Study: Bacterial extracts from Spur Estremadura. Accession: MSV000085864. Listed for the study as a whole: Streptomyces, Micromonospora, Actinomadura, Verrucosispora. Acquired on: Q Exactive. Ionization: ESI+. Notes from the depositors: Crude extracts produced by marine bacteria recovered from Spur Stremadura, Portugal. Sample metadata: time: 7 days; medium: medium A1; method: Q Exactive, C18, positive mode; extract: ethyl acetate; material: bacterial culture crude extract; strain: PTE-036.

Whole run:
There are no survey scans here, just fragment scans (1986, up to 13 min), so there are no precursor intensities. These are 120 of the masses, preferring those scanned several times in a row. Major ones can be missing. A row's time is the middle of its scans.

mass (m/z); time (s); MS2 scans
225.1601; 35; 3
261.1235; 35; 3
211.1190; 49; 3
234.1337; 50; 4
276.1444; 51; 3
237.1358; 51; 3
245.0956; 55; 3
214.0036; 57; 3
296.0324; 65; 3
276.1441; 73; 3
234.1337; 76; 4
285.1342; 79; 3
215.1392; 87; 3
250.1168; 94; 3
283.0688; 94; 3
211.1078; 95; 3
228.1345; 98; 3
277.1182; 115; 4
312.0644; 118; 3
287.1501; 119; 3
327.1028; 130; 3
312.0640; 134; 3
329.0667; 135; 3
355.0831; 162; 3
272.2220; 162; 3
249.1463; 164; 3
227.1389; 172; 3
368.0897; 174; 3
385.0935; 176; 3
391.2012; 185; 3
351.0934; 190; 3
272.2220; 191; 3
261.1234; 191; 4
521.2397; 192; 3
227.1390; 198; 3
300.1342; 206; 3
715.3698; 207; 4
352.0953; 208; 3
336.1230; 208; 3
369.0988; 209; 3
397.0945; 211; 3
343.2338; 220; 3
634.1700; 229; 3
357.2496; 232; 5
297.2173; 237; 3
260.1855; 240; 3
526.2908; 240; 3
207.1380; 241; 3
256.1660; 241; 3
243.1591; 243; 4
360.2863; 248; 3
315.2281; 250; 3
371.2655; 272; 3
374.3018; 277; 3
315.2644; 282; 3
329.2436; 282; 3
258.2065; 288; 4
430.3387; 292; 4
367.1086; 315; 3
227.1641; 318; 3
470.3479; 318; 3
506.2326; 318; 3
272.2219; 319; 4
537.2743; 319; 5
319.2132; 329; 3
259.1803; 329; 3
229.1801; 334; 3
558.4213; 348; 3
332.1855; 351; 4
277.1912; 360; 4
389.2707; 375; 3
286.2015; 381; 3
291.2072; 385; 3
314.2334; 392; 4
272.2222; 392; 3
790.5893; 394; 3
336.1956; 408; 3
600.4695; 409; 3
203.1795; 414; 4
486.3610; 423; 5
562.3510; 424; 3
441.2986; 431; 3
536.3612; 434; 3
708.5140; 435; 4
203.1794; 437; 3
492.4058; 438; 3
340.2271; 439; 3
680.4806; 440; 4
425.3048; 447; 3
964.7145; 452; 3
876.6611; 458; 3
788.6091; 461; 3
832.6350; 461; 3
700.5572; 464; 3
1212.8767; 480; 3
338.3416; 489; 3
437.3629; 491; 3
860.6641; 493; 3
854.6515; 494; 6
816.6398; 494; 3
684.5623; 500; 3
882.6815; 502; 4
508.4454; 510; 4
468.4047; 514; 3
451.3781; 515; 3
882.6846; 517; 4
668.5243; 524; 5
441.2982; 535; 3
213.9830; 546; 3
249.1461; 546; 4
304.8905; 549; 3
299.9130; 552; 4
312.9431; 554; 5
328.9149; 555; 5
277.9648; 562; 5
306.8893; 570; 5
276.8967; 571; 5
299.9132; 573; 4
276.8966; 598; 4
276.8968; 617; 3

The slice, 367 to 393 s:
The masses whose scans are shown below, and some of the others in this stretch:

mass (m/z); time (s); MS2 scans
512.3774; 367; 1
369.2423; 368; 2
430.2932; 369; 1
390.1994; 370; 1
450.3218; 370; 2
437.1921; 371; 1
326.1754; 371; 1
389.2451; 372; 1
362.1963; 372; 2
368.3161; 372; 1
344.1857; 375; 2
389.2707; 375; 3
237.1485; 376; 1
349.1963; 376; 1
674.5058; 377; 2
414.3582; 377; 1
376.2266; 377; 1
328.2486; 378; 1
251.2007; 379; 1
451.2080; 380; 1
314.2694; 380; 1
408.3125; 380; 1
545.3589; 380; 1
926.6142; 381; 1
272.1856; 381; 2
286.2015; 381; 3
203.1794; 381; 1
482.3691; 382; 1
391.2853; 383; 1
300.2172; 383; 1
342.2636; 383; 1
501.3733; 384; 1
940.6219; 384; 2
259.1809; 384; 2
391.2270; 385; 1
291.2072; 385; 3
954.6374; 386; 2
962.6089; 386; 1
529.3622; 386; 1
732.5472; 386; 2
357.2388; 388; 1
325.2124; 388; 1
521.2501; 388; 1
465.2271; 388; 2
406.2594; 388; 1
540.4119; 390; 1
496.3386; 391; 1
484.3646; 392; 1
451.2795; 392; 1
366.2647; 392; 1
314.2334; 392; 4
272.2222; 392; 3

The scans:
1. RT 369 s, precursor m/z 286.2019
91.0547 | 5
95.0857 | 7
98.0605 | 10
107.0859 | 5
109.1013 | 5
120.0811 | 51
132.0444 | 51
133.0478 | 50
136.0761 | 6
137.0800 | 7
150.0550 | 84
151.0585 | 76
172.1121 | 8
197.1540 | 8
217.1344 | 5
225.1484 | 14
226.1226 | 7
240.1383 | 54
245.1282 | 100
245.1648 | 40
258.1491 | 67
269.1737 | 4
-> Ion formula probably C15H28NO4+. A better scan would help confirm this. Some main peaks are unassigned, so the spectrum may be mixed.

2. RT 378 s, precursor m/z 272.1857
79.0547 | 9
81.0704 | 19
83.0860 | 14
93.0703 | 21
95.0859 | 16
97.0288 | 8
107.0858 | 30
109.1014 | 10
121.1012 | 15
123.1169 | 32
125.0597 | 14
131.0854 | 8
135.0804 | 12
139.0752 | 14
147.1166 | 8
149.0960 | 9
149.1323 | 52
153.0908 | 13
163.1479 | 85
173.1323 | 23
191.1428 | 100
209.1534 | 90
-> Ion formula C14H26NO4+; adduct and structure open. Confidence 1.00.
Peak assignments: m/z 209.1534 C13H21O2+ (CH5NO2 lost); m/z 191.1428 C13H19O+; m/z 173.1323 C13H17+; m/z 163.1479 C12H19+ (C2H7NO4 lost); m/z 153.0908 C9H13O2+ (C5H13NO2 lost); m/z 149.1323 C11H17+ (C3H9NO4 lost); m/z 149.0960 C10H13O+; m/z 147.1166 C11H15+; m/z 139.0752 C8H11O2+ (C6H15NO2 lost); m/z 135.0804 C9H11O+; m/z 131.0854 C10H11+; m/z 125.0597 C7H9O2+ (C7H17NO2 lost); m/z 123.1169 C9H15+ (C5H11NO4 lost); m/z 121.1012 C9H13+ (C5H13NO4 lost); m/z 109.1014 C8H13+ (C6H13NO4 lost); m/z 107.0858 C8H11+ (C6H15NO4 lost); m/z 97.0288 C5H5O2+ (C9H21NO2 lost); m/z 95.0859 C7H11+ (C7H15NO4 lost); m/z 93.0703 C7H9+ (C7H17NO4 lost); m/z 83.0860 C6H11+ (C8H15NO4 lost); m/z 81.0704 C6H9+ (C8H17NO4 lost); m/z 79.0547 C6H7+ (C8H19NO4 lost)

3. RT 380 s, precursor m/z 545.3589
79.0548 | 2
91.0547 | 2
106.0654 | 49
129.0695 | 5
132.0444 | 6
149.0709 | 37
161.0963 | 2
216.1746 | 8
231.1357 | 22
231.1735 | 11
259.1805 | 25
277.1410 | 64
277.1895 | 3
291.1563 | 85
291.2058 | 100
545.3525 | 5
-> Low-mass fragments fit 129.0695 C10H9+, 106.0654 C7H8N+. No formula scored well. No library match.

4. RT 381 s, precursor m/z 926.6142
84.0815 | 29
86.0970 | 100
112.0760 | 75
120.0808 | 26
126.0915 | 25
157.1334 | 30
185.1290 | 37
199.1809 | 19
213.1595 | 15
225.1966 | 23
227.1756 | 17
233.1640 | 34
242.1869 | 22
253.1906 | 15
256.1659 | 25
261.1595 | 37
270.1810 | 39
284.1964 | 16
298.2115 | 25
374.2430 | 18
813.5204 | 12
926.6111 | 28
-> Low-mass fragments fit 157.1334 C8H17N2O+, 126.0915 C7H12NO+, 120.0808 C8H10N+, 112.0760 C6H10NO+, 86.0970 C5H12N+, 84.0815 C5H10N+. No formula scored well. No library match.

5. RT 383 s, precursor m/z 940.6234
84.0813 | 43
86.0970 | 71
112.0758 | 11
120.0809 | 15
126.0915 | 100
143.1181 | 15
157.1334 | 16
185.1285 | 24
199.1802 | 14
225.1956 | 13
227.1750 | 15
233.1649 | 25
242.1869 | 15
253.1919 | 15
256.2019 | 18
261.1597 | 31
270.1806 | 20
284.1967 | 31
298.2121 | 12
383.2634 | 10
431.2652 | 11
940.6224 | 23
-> Low-mass fragments fit 157.1334 C8H17N2O+, 143.1181 C7H15N2O+, 126.0915 C7H12NO+, 120.0809 C8H10N+, 112.0758 C6H10NO+, 86.0970 C5H12N+, 84.0813 C5H10N+. No formula scored well. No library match.

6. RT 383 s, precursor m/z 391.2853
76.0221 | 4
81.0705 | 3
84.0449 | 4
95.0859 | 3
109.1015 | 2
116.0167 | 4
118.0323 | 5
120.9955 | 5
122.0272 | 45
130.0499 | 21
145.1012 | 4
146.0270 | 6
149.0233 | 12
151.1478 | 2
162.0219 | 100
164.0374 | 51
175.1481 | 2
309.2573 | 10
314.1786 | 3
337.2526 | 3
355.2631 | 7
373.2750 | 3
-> Ion formula probably C24H39O4+. A better scan would help confirm this. Some main peaks are unassigned, so the spectrum may be mixed.

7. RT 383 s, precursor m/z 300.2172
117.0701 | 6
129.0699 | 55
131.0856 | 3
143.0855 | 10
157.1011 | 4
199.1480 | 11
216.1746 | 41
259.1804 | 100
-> No formula scored well. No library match.

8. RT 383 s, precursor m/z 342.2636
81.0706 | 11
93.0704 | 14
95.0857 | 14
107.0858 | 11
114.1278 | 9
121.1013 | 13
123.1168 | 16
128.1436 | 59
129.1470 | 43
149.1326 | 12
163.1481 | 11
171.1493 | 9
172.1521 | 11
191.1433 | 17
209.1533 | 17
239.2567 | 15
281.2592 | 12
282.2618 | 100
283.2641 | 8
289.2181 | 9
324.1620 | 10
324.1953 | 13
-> Ion formula probably C19H36NO4+.

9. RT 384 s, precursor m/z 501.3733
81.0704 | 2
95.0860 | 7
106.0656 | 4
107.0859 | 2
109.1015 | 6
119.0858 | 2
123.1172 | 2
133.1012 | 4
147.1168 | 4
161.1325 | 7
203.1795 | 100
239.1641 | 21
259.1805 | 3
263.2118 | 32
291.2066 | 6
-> Low-mass fragments fit 161.1325 C12H17+, 109.1015 C8H13+, 95.0860 C7H11+. No formula scored well. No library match.

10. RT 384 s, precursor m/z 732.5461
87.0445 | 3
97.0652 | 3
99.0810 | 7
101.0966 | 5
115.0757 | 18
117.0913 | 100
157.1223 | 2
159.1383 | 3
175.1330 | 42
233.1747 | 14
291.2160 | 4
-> Likely PPG (12), CC(O)COC(C)COC(C)COC(C)COC(C)COC(C)COC(C)COC(C)COC(C)COC(C)COC(C)COC(C)CO (C36H74O13, [M+NH4]+). Confidence 0.89. Likely class: Organooxygen compounds.
Peak assignments: m/z 233.1747 C12H25O4+; m/z 175.1330 C9H19O3+; m/z 117.0913 C6H13O2+; m/z 115.0757 C6H11O2+; m/z 101.0966 C6H13O+; m/z 99.0810 C6H11O+
Candidates for C36H74O13 [M+NH4]+, with the chance of each: 0.89 PPG (12), CC(O)COC(C)COC(C)COC(C)COC(C)COC(C)COC(C)COC(C)COC(C)COC(C)COC(C)COC(C)CO; 0.11 other

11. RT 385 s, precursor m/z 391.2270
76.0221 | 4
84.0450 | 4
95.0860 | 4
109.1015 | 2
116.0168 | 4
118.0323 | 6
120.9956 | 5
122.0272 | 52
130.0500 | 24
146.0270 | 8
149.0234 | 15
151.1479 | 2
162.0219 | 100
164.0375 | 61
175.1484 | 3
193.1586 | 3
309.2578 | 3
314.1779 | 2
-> Low-mass fragments fit 130.0500 C5H8NO3+. Candidate ion formulas, none certain: C18H35N2O5S+, score 0.32. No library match.

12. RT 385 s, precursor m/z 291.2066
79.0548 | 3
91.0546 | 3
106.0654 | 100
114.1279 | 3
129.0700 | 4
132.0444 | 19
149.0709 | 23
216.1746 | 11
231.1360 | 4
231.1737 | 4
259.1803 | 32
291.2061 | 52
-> Precursor ion composition C17H27N2O2+; no structure assigned.
Peak assignments: m/z 291.2061 C17H27N2O2+ precursor; m/z 259.1803 C16H23N2O+ (CH4O lost); m/z 231.1737 C16H23O+ (CH4N2O lost); m/z 216.1746 C15H22N+ (C2H5NO2 lost); m/z 149.0709 C8H9N2O+ (C9H18O lost); m/z 132.0444 C8H6NO+ (C9H21NO lost); m/z 129.0700 C10H9+ (C7H18N2O2 lost); m/z 106.0654 C7H8N+ (C10H19NO2 lost)

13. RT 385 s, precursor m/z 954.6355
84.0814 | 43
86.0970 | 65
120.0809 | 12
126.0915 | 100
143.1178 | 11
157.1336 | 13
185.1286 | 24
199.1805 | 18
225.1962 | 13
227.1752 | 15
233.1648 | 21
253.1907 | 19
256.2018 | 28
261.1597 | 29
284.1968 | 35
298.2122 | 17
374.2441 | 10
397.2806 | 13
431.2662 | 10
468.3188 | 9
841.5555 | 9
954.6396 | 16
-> Low-mass fragments fit 157.1336 C8H17N2O+, 143.1178 C7H15N2O+, 126.0915 C7H12NO+, 120.0809 C8H10N+, 86.0970 C5H12N+, 84.0814 C5H10N+. No formula scored well. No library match.

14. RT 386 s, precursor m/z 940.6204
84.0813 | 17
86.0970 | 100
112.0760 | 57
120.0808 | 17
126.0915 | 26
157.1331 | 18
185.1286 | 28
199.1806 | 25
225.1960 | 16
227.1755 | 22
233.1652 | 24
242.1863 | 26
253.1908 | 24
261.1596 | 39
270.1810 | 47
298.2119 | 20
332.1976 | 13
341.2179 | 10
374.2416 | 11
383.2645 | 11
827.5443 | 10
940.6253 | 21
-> Low-mass fragments fit 126.0915 C7H12NO+, 120.0808 C8H10N+, 112.0760 C6H10NO+, 86.0970 C5H12N+, 84.0813 C5H10N+. No formula scored well. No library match.

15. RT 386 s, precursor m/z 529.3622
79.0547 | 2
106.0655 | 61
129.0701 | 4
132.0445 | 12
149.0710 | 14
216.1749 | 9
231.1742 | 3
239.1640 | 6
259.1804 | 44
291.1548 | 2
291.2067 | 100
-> Low-mass fragments fit 106.0655 C7H8N+. Candidate ion formulas, none certain: C31H49N2O5+, score 0.16. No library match.

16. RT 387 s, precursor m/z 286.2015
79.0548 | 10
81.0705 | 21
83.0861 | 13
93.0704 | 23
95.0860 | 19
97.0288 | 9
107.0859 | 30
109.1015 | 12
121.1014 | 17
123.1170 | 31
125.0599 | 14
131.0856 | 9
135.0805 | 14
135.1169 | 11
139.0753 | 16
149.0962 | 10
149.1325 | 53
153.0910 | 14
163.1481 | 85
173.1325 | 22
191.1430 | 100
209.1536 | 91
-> Ion formula C15H28NO4+; adduct and structure open. Confidence 1.00.
Peak assignments: m/z 209.1536 C13H21O2+ (C2H7NO2 lost); m/z 191.1430 C13H19O+; m/z 173.1325 C13H17+; m/z 163.1481 C12H19+ (C3H9NO4 lost); m/z 153.0910 C9H13O2+ (C6H15NO2 lost); m/z 149.1325 C11H17+ (C4H11NO4 lost); m/z 149.0962 C10H13O+; m/z 139.0753 C8H11O2+ (C7H17NO2 lost); m/z 135.1169 C10H15+ (C5H13NO4 lost); m/z 135.0805 C9H11O+; m/z 131.0856 C10H11+; m/z 125.0599 C7H9O2+ (C8H19NO2 lost); m/z 123.1170 C9H15+ (C6H13NO4 lost); m/z 121.1014 C9H13+ (C6H15NO4 lost); m/z 109.1015 C8H13+ (C7H15NO4 lost); m/z 107.0859 C8H11+ (C7H17NO4 lost); m/z 97.0288 C5H5O2+ (C10H23NO2 lost); m/z 95.0860 C7H11+ (C8H17NO4 lost); m/z 93.0704 C7H9+ (C8H19NO4 lost); m/z 83.0861 C6H11+; m/z 81.0705 C6H9+; m/z 79.0548 C6H7+

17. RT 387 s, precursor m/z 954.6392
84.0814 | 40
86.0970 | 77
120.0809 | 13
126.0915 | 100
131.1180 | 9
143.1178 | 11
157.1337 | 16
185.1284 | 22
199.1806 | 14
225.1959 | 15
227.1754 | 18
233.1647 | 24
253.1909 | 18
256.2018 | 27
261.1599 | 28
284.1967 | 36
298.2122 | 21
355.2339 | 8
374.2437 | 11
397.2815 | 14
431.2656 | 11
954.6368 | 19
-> Low-mass fragments fit 157.1337 C8H17N2O+, 143.1178 C7H15N2O+, 131.1180 C6H15N2O+, 126.0915 C7H12NO+, 120.0809 C8H10N+, 86.0970 C5H12N+, 84.0814 C5H10N+. No formula scored well. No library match.

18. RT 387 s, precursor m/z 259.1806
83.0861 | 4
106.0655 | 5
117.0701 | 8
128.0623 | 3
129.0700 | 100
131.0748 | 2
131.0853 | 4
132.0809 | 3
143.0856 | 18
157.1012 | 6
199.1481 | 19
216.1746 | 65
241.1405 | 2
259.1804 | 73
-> Ion formula probably C16H23N2O+. Confidence 0.51.
Peak assignments: m/z 259.1804 C16H23N2O+ precursor; m/z 216.1746 C15H22N+ (HNCO lost); m/z 199.1481 C15H19+ (CH4N2O lost); m/z 157.1012 C12H13+ (C4H10N2O lost); m/z 143.0856 C11H11+ (C5H12N2O lost); m/z 129.0700 C10H9+ (C6H14N2O lost); m/z 117.0701 C9H9+ (C7H14N2O lost); m/z 106.0655 C7H8N+ (C9H15NO lost)

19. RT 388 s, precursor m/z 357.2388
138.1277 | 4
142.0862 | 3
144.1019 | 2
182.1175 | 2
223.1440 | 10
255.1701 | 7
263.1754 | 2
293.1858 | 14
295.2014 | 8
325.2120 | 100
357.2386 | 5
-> Likely formula C18H32N2O5 ([M+H]+, ion C18H33N2O5+). Confidence 0.90.
Peak assignments: m/z 357.2386 C18H33N2O5+ precursor; m/z 325.2120 C17H29N2O4+ (CH4O lost); m/z 295.2014 C16H27N2O3+ (C2H6O2 lost); m/z 293.1858 C16H25N2O3+; m/z 255.1701 C13H23N2O3+ (C5H10O2 lost); m/z 223.1440 C12H19N2O2+ (C6H14O3 lost)

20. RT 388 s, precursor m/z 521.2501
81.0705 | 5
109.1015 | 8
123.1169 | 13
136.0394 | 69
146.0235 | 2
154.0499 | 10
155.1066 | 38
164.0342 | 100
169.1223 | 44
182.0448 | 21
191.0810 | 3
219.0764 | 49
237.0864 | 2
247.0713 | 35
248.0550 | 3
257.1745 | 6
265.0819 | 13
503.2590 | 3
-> Level 3: C26H36N2O9 | [M+H]+ | Antimycin A3 or isomer | CCCCC1C(=O)OC(C)C(NC(=O)c2cccc(NC=O)c2O)C(=O)OC(C)C1OC(=O)CC(C)C.
Peak assignments: m/z 265.0819 C12H13N2O5+; m/z 257.1745 C14H25O4+; m/z 247.0713 C12H11N2O4+; m/z 219.0764 C11H11N2O3+; m/z 182.0448 C8H8NO4+; m/z 164.0342 C8H6NO3+; m/z 155.1066 C9H15O2+; m/z 154.0499 C7H8NO3+; m/z 136.0394 C7H6NO2+; m/z 109.1015 C8H13+

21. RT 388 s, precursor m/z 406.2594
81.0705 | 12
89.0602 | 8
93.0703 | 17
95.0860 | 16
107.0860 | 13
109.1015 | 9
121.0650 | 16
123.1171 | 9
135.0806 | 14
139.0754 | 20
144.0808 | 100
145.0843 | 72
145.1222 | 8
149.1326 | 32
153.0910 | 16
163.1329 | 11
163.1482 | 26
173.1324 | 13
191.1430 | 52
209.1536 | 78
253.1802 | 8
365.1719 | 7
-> Ion formula probably C23H36NO5+. Confidence 0.63.
Peak assignments: m/z 253.1802 C15H25O3+ (C8H11NO2 lost); m/z 209.1536 C13H21O2+ (C10H15NO3 lost); m/z 191.1430 C13H19O+; m/z 173.1324 C13H17+; m/z 163.1482 C12H19+; m/z 163.1329 C8H19O3+; m/z 153.0910 C9H13O2+; m/z 149.1326 C11H17+; m/z 145.1222 C8H17O2+; m/z 139.0754 C8H11O2+; m/z 135.0806 C9H11O+; m/z 123.1171 C9H15+; m/z 121.0650 C8H9O+; m/z 109.1015 C8H13+; m/z 107.0860 C8H11+; m/z 95.0860 C7H11+; m/z 93.0703 C7H9+; m/z 81.0705 C6H9+

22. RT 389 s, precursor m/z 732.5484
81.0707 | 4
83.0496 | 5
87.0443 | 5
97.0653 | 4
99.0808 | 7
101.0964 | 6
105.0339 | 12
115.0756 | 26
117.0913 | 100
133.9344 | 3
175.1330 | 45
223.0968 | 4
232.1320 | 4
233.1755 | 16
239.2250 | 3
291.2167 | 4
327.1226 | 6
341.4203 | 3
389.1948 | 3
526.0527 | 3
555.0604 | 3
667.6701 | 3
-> Likely PPG (12), CC(O)COC(C)COC(C)COC(C)COC(C)COC(C)COC(C)COC(C)COC(C)COC(C)COC(C)COC(C)CO (C36H74O13, [M+NH4]+). Confidence 0.87.
Peak assignments: m/z 233.1755 C12H25O4+; m/z 223.0968 C12H15O4+; m/z 175.1330 C9H19O3+; m/z 117.0913 C6H13O2+; m/z 115.0756 C6H11O2+; m/z 105.0339 C7H5O+; m/z 101.0964 C6H13O+; m/z 99.0808 C6H11O+; m/z 87.0443 C4H7O2+; m/z 83.0496 C5H7O+; m/z 81.0707 C6H9+
Candidates for C36H74O13 [M+NH4]+, with the chance of each: 0.87 PPG (12), CC(O)COC(C)COC(C)COC(C)COC(C)COC(C)COC(C)COC(C)COC(C)COC(C)COC(C)COC(C)CO; 0.13 other

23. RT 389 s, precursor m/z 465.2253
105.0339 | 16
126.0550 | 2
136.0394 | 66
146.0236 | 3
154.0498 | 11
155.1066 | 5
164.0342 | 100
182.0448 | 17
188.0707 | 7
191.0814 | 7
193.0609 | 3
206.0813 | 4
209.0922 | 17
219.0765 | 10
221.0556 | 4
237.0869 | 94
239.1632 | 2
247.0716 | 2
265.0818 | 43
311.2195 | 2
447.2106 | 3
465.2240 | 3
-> Likely formula C23H32N2O8 ([M+H]+, ion C23H33N2O8+). Confidence 0.97.
Peak assignments: m/z 465.2240 C23H33N2O8+ precursor; m/z 265.0818 C12H13N2O5+; m/z 237.0869 C11H13N2O4+; m/z 221.0556 C10H9N2O4+; m/z 219.0765 C11H11N2O3+; m/z 209.0922 C10H13N2O3+; m/z 191.0814 C10H11N2O2+; m/z 188.0707 C11H10NO2+; m/z 182.0448 C8H8NO4+; m/z 164.0342 C8H6NO3+; m/z 155.1066 C9H15O2+; m/z 154.0498 C7H8NO3+; m/z 136.0394 C7H6NO2+; m/z 105.0339 C7H5O+

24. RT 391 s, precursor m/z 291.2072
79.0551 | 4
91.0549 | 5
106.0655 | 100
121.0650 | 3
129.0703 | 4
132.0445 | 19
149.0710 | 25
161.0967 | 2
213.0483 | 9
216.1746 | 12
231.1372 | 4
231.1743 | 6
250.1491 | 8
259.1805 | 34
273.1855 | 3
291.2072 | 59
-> Losses from the precursor: CH4O to 259.1805, C2H5NO2 to 216.1746. Low-mass fragments fit 106.0655 C7H8N+. Candidate ion formulas, none certain: C17H27N2O2+, score 0.21. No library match.

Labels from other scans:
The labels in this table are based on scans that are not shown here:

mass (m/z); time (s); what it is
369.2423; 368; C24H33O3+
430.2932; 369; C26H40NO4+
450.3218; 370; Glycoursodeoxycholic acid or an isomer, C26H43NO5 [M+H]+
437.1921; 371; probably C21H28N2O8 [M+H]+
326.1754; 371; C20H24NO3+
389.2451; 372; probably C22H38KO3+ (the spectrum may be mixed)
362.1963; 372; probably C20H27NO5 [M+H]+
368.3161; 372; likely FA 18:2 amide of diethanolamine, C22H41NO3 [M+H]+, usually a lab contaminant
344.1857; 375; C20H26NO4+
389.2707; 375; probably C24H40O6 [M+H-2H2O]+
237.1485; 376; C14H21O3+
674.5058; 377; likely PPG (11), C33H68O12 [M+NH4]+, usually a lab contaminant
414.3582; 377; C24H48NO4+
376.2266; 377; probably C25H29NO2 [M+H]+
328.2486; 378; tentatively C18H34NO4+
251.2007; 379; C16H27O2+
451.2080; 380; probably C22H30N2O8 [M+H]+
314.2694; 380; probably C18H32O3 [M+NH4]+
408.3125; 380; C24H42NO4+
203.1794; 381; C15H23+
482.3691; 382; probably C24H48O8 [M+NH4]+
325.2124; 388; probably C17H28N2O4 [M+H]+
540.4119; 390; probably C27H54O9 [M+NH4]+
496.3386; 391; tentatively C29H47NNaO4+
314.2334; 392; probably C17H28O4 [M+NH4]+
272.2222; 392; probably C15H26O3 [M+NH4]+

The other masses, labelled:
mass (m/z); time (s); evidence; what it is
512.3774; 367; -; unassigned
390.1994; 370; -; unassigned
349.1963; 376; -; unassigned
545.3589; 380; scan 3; unassigned
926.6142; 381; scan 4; unassigned
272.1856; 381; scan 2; C14H26NO4+
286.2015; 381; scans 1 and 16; tentatively C15H28NO4+ (the spectrum may be mixed)
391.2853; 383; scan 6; tentatively C24H39O4+ (the spectrum may be mixed)
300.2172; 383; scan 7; unassigned
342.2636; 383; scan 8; tentatively C19H36NO4+
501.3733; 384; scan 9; unassigned
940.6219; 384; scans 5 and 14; unassigned
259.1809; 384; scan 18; tentatively C16H23N2O+
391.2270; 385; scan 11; unassigned
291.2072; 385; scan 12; C17H27N2O2+
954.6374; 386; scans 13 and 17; unassigned
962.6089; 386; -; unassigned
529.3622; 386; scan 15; unassigned
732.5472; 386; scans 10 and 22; likely PPG (12), C36H74O13 [M+NH4]+, usually a lab contaminant
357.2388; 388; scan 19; probably C18H32N2O5 [M+H]+
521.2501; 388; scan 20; tentatively Antimycin A3 or an isomer, C26H36N2O9 [M+H]+
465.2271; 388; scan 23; probably C23H32N2O8 [M+H]+
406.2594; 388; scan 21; tentatively C23H36NO5+
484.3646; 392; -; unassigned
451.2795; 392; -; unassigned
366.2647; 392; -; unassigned